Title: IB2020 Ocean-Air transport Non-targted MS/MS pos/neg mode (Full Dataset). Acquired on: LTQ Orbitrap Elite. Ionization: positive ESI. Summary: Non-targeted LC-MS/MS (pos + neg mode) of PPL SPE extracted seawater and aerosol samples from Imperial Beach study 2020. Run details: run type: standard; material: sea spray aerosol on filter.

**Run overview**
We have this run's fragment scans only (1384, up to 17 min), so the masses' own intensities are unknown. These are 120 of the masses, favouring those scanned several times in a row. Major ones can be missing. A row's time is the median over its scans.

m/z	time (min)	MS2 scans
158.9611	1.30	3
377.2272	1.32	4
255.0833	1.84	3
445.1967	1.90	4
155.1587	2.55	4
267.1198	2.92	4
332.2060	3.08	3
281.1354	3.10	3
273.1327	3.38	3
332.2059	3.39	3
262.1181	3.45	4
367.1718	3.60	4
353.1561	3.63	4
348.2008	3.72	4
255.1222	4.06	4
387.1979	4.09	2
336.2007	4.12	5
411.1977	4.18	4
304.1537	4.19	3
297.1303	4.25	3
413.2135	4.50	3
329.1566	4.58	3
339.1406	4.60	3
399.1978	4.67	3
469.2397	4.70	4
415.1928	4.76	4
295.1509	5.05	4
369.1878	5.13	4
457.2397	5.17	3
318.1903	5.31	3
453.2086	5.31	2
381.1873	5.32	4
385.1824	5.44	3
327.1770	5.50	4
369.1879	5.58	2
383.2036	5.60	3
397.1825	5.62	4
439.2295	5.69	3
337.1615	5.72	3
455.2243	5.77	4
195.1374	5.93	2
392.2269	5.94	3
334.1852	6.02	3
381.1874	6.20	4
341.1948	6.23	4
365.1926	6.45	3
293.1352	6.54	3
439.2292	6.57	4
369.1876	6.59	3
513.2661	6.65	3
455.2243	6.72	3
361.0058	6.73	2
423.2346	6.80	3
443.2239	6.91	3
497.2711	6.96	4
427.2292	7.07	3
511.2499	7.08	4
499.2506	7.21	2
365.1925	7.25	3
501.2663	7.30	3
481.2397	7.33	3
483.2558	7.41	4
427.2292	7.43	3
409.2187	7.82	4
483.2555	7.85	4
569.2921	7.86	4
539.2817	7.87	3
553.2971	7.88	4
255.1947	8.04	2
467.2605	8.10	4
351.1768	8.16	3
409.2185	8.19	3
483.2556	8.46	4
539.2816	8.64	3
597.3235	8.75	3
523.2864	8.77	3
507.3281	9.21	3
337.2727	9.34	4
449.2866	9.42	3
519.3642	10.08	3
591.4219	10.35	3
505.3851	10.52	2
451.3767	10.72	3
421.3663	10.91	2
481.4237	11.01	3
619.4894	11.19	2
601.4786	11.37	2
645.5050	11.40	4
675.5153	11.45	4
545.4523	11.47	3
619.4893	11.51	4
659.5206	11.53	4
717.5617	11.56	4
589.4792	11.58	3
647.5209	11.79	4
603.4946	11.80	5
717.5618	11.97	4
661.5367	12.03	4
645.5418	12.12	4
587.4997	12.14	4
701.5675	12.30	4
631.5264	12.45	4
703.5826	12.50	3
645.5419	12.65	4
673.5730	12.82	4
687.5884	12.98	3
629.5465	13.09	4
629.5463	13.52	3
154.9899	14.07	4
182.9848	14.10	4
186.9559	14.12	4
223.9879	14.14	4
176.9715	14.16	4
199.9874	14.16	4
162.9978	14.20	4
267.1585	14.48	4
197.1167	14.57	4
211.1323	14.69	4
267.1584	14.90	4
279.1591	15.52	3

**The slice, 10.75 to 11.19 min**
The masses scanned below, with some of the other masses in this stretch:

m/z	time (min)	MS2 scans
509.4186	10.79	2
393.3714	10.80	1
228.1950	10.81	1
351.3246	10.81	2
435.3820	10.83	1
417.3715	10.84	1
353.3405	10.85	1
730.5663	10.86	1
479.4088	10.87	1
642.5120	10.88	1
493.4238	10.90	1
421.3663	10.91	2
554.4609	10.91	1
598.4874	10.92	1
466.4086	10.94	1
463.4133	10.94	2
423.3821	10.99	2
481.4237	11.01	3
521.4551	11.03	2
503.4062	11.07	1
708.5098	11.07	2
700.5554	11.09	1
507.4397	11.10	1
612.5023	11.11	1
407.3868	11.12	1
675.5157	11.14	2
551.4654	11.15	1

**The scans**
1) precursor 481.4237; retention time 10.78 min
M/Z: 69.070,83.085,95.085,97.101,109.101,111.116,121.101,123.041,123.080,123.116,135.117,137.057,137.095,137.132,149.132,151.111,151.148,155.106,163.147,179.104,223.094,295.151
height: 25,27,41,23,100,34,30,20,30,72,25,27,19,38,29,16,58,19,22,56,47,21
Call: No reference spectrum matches. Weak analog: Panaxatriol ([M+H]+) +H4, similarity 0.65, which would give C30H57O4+. Ranked ion formulas (unconfirmed): C30H57O4+ 0.68. Top candidate: [M+H]+ of C30H56O4. If C30H57O4+: peaks explained: 163.147 C12H19+, 155.106 C9H15O2+, 151.148 C11H19+, 151.111 C10H15O+, 149.132 C11H17+, 137.132 C10H17+, 137.095 C9H13O+, 135.117 C10H15+, 123.116 C9H15+, 121.101 C9H13+, 111.116 C8H15+, 109.101 C8H13+, 97.101 C7H13+, 95.085 C7H11+, 83.085 C6H11+, 69.070 C5H9+.

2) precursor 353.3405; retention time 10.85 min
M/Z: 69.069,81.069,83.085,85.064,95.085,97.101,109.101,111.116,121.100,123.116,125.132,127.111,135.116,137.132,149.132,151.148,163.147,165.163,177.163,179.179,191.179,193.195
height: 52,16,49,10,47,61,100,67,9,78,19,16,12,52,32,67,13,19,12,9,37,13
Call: Ion C23H45O2+, likely [M+H]+ of C23H44O2; structure open. Confidence 0.91.
Peak assignments: 69.069: C5H9+; 81.069: C6H9+; 83.085: C6H11+; 85.064: C5H9O+; 95.085: C7H11+; 97.101: C7H13+; 109.101: C8H13+; 111.116: C8H15+; 121.100: C9H13+; 123.116: C9H15+; 125.132: C9H17+; 127.111: C8H15O+; 135.116: C10H15+; 137.132: C10H17+; 149.132: C11H17+; 151.148: C11H19+; 163.147: C12H19+; 165.163: C12H21+; 177.163: C13H21+; 179.179: C13H23+; 191.179: C14H23+; 193.195: C14H25+

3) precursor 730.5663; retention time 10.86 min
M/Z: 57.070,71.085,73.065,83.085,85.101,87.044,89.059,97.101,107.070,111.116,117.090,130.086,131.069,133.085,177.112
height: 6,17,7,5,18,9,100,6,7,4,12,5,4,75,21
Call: Tentatively CCCCCCCCCCCCCCCOCCOCCOCCOCCOCCOCCOCCOCCOCCOCCOCCO or a related isomer (C37H76O12, [M+NH4]+). Confidence 0.53. Likely class: Organooxygen compounds.
Peak assignments: 57.070: C4H9+; 71.085: C5H11+; 73.065: C4H9O+; 83.085: C6H11+; 85.101: C6H13+; 87.044: C4H7O2+; 89.059: C4H9O2+; 97.101: C7H13+; 107.070: C4H11O3+; 117.090: C6H13O2+; 131.069: C6H11O3+; 133.085: C6H13O3+; 177.112: C8H17O4+

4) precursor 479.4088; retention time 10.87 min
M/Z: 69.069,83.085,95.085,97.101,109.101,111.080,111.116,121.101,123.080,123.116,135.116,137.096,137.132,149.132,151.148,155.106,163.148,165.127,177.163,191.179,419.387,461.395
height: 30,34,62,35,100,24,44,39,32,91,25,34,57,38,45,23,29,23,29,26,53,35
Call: Ion C30H55O4+, likely [M+H]+ of C30H54O4; structure open. Confidence 0.85.
Peak assignments: 69.069: C5H9+; 83.085: C6H11+; 95.085: C7H11+; 97.101: C7H13+; 109.101: C8H13+; 111.080: C7H11O+; 111.116: C8H15+; 121.101: C9H13+; 123.116: C9H15+; 135.116: C10H15+; 137.096: C9H13O+; 137.132: C10H17+; 149.132: C11H17+; 151.148: C11H19+; 155.106: C9H15O2+; 163.148: C12H19+; 165.127: C11H17O+; 177.163: C13H21+; 191.179: C14H23+; 419.387: C28H51O2+ (loss of C2H4O2); 461.395: C30H53O3+ (loss of H2O)

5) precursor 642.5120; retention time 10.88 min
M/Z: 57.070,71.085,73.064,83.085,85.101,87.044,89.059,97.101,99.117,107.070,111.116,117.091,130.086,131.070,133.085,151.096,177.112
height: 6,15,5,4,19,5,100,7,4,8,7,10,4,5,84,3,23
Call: Tentatively CCCCCCCCCCCCCCCOCCOCCOCCOCCOCCOCCOCCOCCOCCO or a related isomer (C33H68O10, [M+NH4]+). Confidence 0.57. Likely class: Organooxygen compounds.
Peak assignments: 57.070: C4H9+; 71.085: C5H11+; 73.064: C4H9O+; 85.101: C6H13+; 87.044: C4H7O2+; 89.059: C4H9O2+; 97.101: C7H13+; 107.070: C4H11O3+; 111.116: C8H15+; 117.091: C6H13O2+; 131.070: C6H11O3+; 133.085: C6H13O3+; 177.112: C8H17O4+

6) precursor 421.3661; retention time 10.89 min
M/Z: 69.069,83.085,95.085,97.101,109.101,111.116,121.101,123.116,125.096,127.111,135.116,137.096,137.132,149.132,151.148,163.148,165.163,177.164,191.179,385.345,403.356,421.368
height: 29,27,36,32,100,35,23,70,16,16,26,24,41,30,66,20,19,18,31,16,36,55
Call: The ion is C27H49O3+. Confidence 0.95.
Peak assignments: 69.069: C5H9+; 83.085: C6H11+; 95.085: C7H11+; 97.101: C7H13+; 109.101: C8H13+; 111.116: C8H15+; 121.101: C9H13+; 123.116: C9H15+; 125.096: C8H13O+; 127.111: C8H15O+; 135.116: C10H15+; 137.096: C9H13O+; 137.132: C10H17+; 149.132: C11H17+; 151.148: C11H19+; 163.148: C12H19+; 165.163: C12H21+; 177.164: C13H21+; 191.179: C14H23+; 385.345: C27H45O+ (loss of 2 H2O); 403.356: C27H47O2+ (loss of H2O); 421.368: precursor

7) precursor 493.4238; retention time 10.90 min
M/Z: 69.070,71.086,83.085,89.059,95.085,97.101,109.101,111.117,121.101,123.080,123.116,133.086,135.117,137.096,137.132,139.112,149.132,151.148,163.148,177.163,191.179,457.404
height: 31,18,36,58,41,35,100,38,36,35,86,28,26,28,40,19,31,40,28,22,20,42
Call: The ion is C31H57O4+. Confidence 0.99.
Peak assignments: 69.070: C5H9+; 71.086: C5H11+; 83.085: C6H11+; 95.085: C7H11+; 97.101: C7H13+; 109.101: C8H13+; 111.117: C8H15+; 121.101: C9H13+; 123.116: C9H15+; 135.117: C10H15+; 137.096: C9H13O+; 137.132: C10H17+; 139.112: C9H15O+; 149.132: C11H17+; 151.148: C11H19+; 163.148: C12H19+; 177.163: C13H21+; 191.179: C14H23+; 457.404: C31H53O2+ (loss of 2 H2O)

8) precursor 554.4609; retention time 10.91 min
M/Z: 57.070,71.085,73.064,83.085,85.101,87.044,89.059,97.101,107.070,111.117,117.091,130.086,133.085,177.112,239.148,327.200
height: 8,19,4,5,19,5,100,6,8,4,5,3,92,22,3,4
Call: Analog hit: Polidocanol | CCCCCCCCCCCCOCCOCCOCCOCCOCCOCCOCCOCCOCCO | [M+NH4]+ | delta -46.0055 | -CH2O2. So [M+NH4]+ of C29H60O8. The formula is firmer than the structure.
Peak assignments: 57.070: C4H9+; 71.085: C5H11+; 73.064: C4H9O+; 83.085: C6H11+; 85.101: C6H13+; 87.044: C4H7O2+; 97.101: C7H13+; 107.070: C4H11O3+; 111.117: C8H15+; 117.091: C6H13O2+; 239.148: C10H23O6+; 327.200: C14H31O8+

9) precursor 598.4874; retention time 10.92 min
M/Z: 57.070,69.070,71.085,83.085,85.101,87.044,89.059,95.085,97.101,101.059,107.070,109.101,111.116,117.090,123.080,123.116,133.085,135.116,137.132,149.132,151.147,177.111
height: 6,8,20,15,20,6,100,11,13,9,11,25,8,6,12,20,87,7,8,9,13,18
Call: Tentatively CCCCCCCCCCCCCCCOCCOCCOCCOCCOCCOCCOCCOCCO or a related isomer (C31H64O9, [M+NH4]+). Confidence 0.60. Likely class: Organooxygen compounds.
Peak assignments: 57.070: C4H9+; 69.070: C5H9+; 71.085: C5H11+; 83.085: C6H11+; 85.101: C6H13+; 87.044: C4H7O2+; 95.085: C7H11+; 97.101: C7H13+; 101.059: C5H9O2+; 107.070: C4H11O3+; 109.101: C8H13+; 111.116: C8H15+; 117.090: C6H13O2+; 123.116: C9H15+; 135.116: C10H15+; 137.132: C10H17+; 149.132: C11H17+; 151.147: C11H19+

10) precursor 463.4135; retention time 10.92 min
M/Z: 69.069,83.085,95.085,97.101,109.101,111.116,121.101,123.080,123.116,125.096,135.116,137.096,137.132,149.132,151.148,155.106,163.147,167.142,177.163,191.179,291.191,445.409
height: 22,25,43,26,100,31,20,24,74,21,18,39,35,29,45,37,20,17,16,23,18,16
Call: Ion formula probably C30H55O3+. Confidence 0.88.
Peak assignments: 69.069: C5H9+; 83.085: C6H11+; 95.085: C7H11+; 97.101: C7H13+; 109.101: C8H13+; 111.116: C8H15+; 121.101: C9H13+; 123.116: C9H15+; 125.096: C8H13O+; 135.116: C10H15+; 137.096: C9H13O+; 137.132: C10H17+; 149.132: C11H17+; 151.148: C11H19+; 155.106: C9H15O2+; 163.147: C12H19+; 167.142: C11H19O+; 177.163: C13H21+; 191.179: C14H23+

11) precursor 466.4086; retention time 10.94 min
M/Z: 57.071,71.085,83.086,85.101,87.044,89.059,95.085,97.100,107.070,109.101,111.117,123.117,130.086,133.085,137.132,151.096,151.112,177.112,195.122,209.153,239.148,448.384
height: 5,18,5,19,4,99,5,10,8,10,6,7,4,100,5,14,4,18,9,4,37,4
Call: Tentatively CCCCCCCCCCCCCCCOCCOCCOCCOCCOCCO or a related isomer (C25H52O6, [M+NH4]+). Confidence 0.51. Likely class: Organooxygen compounds.
Peak assignments: 57.071: C4H9+; 71.085: C5H11+; 83.086: C6H11+; 85.101: C6H13+; 95.085: C7H11+; 97.100: C7H13+; 107.070: C4H11O3+; 109.101: C8H13+; 111.117: C8H15+; 123.117: C9H15+; 137.132: C10H17+; 151.096: C6H15O4+; 151.112: C10H15O+; 195.122: C8H19O5+; 239.148: C10H23O6+

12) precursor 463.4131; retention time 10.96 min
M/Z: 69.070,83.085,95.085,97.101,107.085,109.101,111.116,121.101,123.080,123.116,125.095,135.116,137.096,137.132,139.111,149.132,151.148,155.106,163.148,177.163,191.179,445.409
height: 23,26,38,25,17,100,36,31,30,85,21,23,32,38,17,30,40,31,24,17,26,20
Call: Ion formula probably C30H55O3+. Confidence 0.88.
Peak assignments: 69.070: C5H9+; 83.085: C6H11+; 95.085: C7H11+; 97.101: C7H13+; 107.085: C8H11+; 109.101: C8H13+; 111.116: C8H15+; 121.101: C9H13+; 123.116: C9H15+; 125.095: C8H13O+; 135.116: C10H15+; 137.096: C9H13O+; 137.132: C10H17+; 139.111: C9H15O+; 149.132: C11H17+; 151.148: C11H19+; 155.106: C9H15O2+; 163.148: C12H19+; 177.163: C13H21+; 191.179: C14H23+

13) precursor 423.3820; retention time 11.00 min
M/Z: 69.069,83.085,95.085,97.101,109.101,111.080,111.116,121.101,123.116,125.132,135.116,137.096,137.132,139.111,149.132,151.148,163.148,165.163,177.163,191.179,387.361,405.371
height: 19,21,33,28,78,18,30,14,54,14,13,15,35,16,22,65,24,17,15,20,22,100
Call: The ion is C27H51O3+. Confidence 0.93.
Peak assignments: 69.069: C5H9+; 83.085: C6H11+; 95.085: C7H11+; 97.101: C7H13+; 109.101: C8H13+; 111.080: C7H11O+; 111.116: C8H15+; 121.101: C9H13+; 123.116: C9H15+; 125.132: C9H17+; 135.116: C10H15+; 137.096: C9H13O+; 137.132: C10H17+; 139.111: C9H15O+; 149.132: C11H17+; 151.148: C11H19+; 163.148: C12H19+; 165.163: C12H21+; 177.163: C13H21+; 191.179: C14H23+; 387.361: C27H47O+ (loss of 2 H2O); 405.371: C27H49O2+ (loss of H2O)

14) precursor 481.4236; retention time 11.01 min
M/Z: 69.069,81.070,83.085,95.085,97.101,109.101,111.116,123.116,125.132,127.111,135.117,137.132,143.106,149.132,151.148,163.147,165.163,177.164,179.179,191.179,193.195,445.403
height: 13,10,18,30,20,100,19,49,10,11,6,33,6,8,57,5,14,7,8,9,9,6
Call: The ion is C30H57O4+. Confidence 0.99.
Peak assignments: 69.069: C5H9+; 81.070: C6H9+; 83.085: C6H11+; 95.085: C7H11+; 97.101: C7H13+; 109.101: C8H13+; 111.116: C8H15+; 123.116: C9H15+; 125.132: C9H17+; 127.111: C8H15O+; 135.117: C10H15+; 137.132: C10H17+; 143.106: C8H15O2+; 149.132: C11H17+; 151.148: C11H19+; 163.147: C12H19+; 165.163: C12H21+; 177.164: C13H21+; 179.179: C13H23+; 191.179: C14H23+; 193.195: C14H25+; 445.403: C30H53O2+ (loss of 2 H2O)

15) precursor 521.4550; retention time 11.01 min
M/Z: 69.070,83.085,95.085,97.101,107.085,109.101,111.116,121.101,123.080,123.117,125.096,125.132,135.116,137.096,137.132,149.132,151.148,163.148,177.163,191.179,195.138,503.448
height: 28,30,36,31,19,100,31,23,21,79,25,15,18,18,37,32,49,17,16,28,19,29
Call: Ion formula probably C33H61O4+. Confidence 0.82.
Peak assignments: 69.070: C5H9+; 83.085: C6H11+; 95.085: C7H11+; 97.101: C7H13+; 107.085: C8H11+; 109.101: C8H13+; 111.116: C8H15+; 121.101: C9H13+; 123.117: C9H15+; 125.096: C8H13O+; 125.132: C9H17+; 135.116: C10H15+; 137.096: C9H13O+; 137.132: C10H17+; 149.132: C11H17+; 151.148: C11H19+; 163.148: C12H19+; 177.163: C13H21+; 191.179: C14H23+; 195.138: C12H19O2+

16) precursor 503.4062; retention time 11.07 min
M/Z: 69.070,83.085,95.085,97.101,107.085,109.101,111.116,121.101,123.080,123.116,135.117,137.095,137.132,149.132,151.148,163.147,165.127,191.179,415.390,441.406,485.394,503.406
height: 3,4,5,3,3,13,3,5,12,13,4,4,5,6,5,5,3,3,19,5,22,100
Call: Ion formula probably C30H56NaO4+. This ion alone may not settle the call. Confidence 0.89.
Peak assignments: 69.070: C5H9+; 83.085: C6H11+; 95.085: C7H11+; 97.101: C7H13+; 107.085: C8H11+; 109.101: C8H13+; 111.116: C8H15+; 121.101: C9H13+; 123.116: C9H15+; 135.117: C10H15+; 137.095: C9H13O+; 137.132: C10H17+; 149.132: C11H17+; 151.148: C11H19+; 163.147: C12H19+; 165.127: C11H17O+; 191.179: C14H23+; 441.406: C29H54NaO+ (loss of CH2O3); 485.394: C30H54NaO3+ (loss of H2O); 503.406: precursor

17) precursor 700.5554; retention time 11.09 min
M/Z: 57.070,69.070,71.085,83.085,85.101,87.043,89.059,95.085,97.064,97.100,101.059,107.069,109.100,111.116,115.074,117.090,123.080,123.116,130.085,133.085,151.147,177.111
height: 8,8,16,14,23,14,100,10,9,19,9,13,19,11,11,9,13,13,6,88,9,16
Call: Tentatively CCCCCCCCCCCCCCCCOCCOCCOCCOCCOCCOCCOCCOCCOCCOCCO or a related isomer (C36H74O11, [M+NH4]+). Confidence 0.52. Likely class: Organooxygen compounds.
Peak assignments: 57.070: C4H9+; 69.070: C5H9+; 71.085: C5H11+; 83.085: C6H11+; 85.101: C6H13+; 87.043: C4H7O2+; 89.059: C4H9O2+; 95.085: C7H11+; 97.064: C6H9O+; 97.100: C7H13+; 101.059: C5H9O2+; 107.069: C4H11O3+; 109.100: C8H13+; 111.116: C8H15+; 115.074: C6H11O2+; 117.090: C6H13O2+; 123.116: C9H15+; 133.085: C6H13O3+; 151.147: C11H19+; 177.111: C8H17O4+
Chance of each structure for C36H74O11 [M+NH4]+: CCCCCCCCCCCCCCCCOCCOCCOCCOCCOCCOCCOCCOCCOCCOCCO, p=40%; none of these, p=60%

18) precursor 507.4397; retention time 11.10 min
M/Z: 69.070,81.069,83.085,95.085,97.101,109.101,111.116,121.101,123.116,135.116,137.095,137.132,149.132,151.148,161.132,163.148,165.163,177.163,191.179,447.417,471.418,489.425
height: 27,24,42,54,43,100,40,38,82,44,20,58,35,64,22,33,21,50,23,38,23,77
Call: The ion is C32H59O4+. Confidence 0.99.
Peak assignments: 69.070: C5H9+; 81.069: C6H9+; 83.085: C6H11+; 95.085: C7H11+; 97.101: C7H13+; 109.101: C8H13+; 111.116: C8H15+; 121.101: C9H13+; 123.116: C9H15+; 135.116: C10H15+; 137.095: C9H13O+; 137.132: C10H17+; 149.132: C11H17+; 151.148: C11H19+; 161.132: C12H17+; 163.148: C12H19+; 165.163: C12H21+; 177.163: C13H21+; 191.179: C14H23+; 447.417: C30H55O2+ (loss of C2H4O2); 471.418: C32H55O2+ (loss of 2 H2O)

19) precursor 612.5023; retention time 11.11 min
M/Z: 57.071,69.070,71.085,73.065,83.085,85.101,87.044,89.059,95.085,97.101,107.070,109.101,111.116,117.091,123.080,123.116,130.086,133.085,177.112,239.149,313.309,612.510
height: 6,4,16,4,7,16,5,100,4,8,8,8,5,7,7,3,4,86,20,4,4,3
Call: Tentatively CCCCCCCCCCCCCCCCOCCOCCOCCOCCOCCOCCOCCOCCO or a related isomer (C32H66O9, [M+NH4]+). Confidence 0.70. Likely class: Organooxygen compounds.
Peak assignments: 57.071: C4H9+; 71.085: C5H11+; 83.085: C6H11+; 85.101: C6H13+; 87.044: C4H7O2+; 97.101: C7H13+; 107.070: C4H11O3+; 109.101: C8H13+; 111.116: C8H15+; 117.091: C6H13O2+; 612.510: precursor

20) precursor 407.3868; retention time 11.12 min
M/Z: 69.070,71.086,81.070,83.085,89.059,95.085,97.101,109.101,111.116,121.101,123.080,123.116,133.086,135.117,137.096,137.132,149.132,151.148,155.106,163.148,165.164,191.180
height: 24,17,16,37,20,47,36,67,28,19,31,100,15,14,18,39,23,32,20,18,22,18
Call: Probably FA 27:2, C27H50O2, as [M+H]+. Confidence 0.71.
Peak assignments: 69.070: C5H9+; 71.086: C5H11+; 81.070: C6H9+; 83.085: C6H11+; 95.085: C7H11+; 97.101: C7H13+; 109.101: C8H13+; 111.116: C8H15+; 121.101: C9H13+; 123.116: C9H15+; 135.117: C10H15+; 137.096: C9H13O+; 137.132: C10H17+; 149.132: C11H17+; 151.148: C11H19+; 155.106: C9H15O2+; 163.148: C12H19+; 165.164: C12H21+; 191.180: C14H23+

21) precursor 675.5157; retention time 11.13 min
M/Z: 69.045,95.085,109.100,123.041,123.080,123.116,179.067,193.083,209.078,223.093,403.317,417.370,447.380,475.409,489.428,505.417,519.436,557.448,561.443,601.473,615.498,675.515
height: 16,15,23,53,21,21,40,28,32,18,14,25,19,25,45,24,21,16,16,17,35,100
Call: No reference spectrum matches. No formula scored well. Small ions: 123.116 C9H15+, 95.085 C7H11+, 69.045 C3H5N2+.

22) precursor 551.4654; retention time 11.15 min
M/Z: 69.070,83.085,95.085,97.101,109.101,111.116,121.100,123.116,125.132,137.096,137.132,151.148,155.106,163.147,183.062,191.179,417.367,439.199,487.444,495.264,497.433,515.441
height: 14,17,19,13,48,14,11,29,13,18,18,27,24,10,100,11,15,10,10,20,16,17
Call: Ion formula probably C29H63N2O7+. This ion alone may not settle the call. Confidence 0.51.
Peak assignments: 69.070: C5H9+; 83.085: C6H11+; 95.085: C7H11+; 97.101: C7H13+; 109.101: C8H13+; 111.116: C8H15+; 121.100: C9H13+; 123.116: C9H15+; 125.132: C9H17+; 137.096: C9H13O+; 137.132: C10H17+; 151.148: C11H19+; 155.106: C9H15O2+; 163.147: C12H19+; 191.179: C14H23+; 417.367: C23H49N2O4+; 487.444: C28H59N2O4+ (loss of CH2O2 + H2O); 497.433: C29H57N2O4+ (loss of 3 H2O); 515.441: C29H59N2O5+ (loss of 2 H2O)

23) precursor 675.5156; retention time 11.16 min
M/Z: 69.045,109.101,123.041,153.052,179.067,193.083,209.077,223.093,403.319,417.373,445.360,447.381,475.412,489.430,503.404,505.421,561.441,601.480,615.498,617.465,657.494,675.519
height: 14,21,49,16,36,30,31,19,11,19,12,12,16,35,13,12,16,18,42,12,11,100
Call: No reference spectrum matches. No formula scored well. Small ions: 109.101 C8H13+, 69.045 C3H5N2+.

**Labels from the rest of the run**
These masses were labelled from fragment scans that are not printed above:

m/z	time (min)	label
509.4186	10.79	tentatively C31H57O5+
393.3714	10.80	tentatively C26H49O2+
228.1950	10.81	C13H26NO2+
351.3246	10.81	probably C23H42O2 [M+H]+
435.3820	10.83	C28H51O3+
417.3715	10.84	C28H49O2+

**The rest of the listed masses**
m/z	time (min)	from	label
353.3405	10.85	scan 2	probably C23H44O2 [M+H]+
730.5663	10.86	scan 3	tentatively CCCCCCCCCCCCCCCOCCOCCOCCOCCOCCOCCOCCOCCOCCOCCOCCO or an isomer, C37H76O12 [M+NH4]+, usually a lab contaminant
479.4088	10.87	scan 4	probably C30H54O4 [M+H]+
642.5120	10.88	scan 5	tentatively CCCCCCCCCCCCCCCOCCOCCOCCOCCOCCOCCOCCOCCOCCO or an isomer, C33H68O10 [M+NH4]+, usually a lab contaminant
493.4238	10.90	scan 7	C31H57O4+
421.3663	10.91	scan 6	C27H49O3+
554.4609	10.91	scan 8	probably C29H60O8 [M+NH4]+
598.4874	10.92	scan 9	tentatively CCCCCCCCCCCCCCCOCCOCCOCCOCCOCCOCCOCCOCCO or an isomer, C31H64O9 [M+NH4]+, usually a lab contaminant
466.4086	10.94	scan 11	tentatively CCCCCCCCCCCCCCCOCCOCCOCCOCCOCCO or an isomer, C25H52O6 [M+NH4]+, usually a lab contaminant
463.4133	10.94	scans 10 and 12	tentatively C30H55O3+
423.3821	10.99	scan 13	C27H51O3+
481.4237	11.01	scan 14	C30H57O4+
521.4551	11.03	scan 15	tentatively C33H61O4+
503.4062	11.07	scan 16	tentatively C30H56NaO4+
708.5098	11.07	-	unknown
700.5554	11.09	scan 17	tentatively CCCCCCCCCCCCCCCCOCCOCCOCCOCCOCCOCCOCCOCCOCCOCCO or an isomer, C36H74O11 [M+NH4]+, usually a lab contaminant
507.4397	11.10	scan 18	C32H59O4+
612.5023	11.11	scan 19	tentatively CCCCCCCCCCCCCCCCOCCOCCOCCOCCOCCOCCOCCOCCO or an isomer, C32H66O9 [M+NH4]+, usually a lab contaminant
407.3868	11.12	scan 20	likely FA 27:2, C27H50O2 [M+H]+
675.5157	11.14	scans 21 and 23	unknown
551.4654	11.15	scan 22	tentatively C29H63N2O7+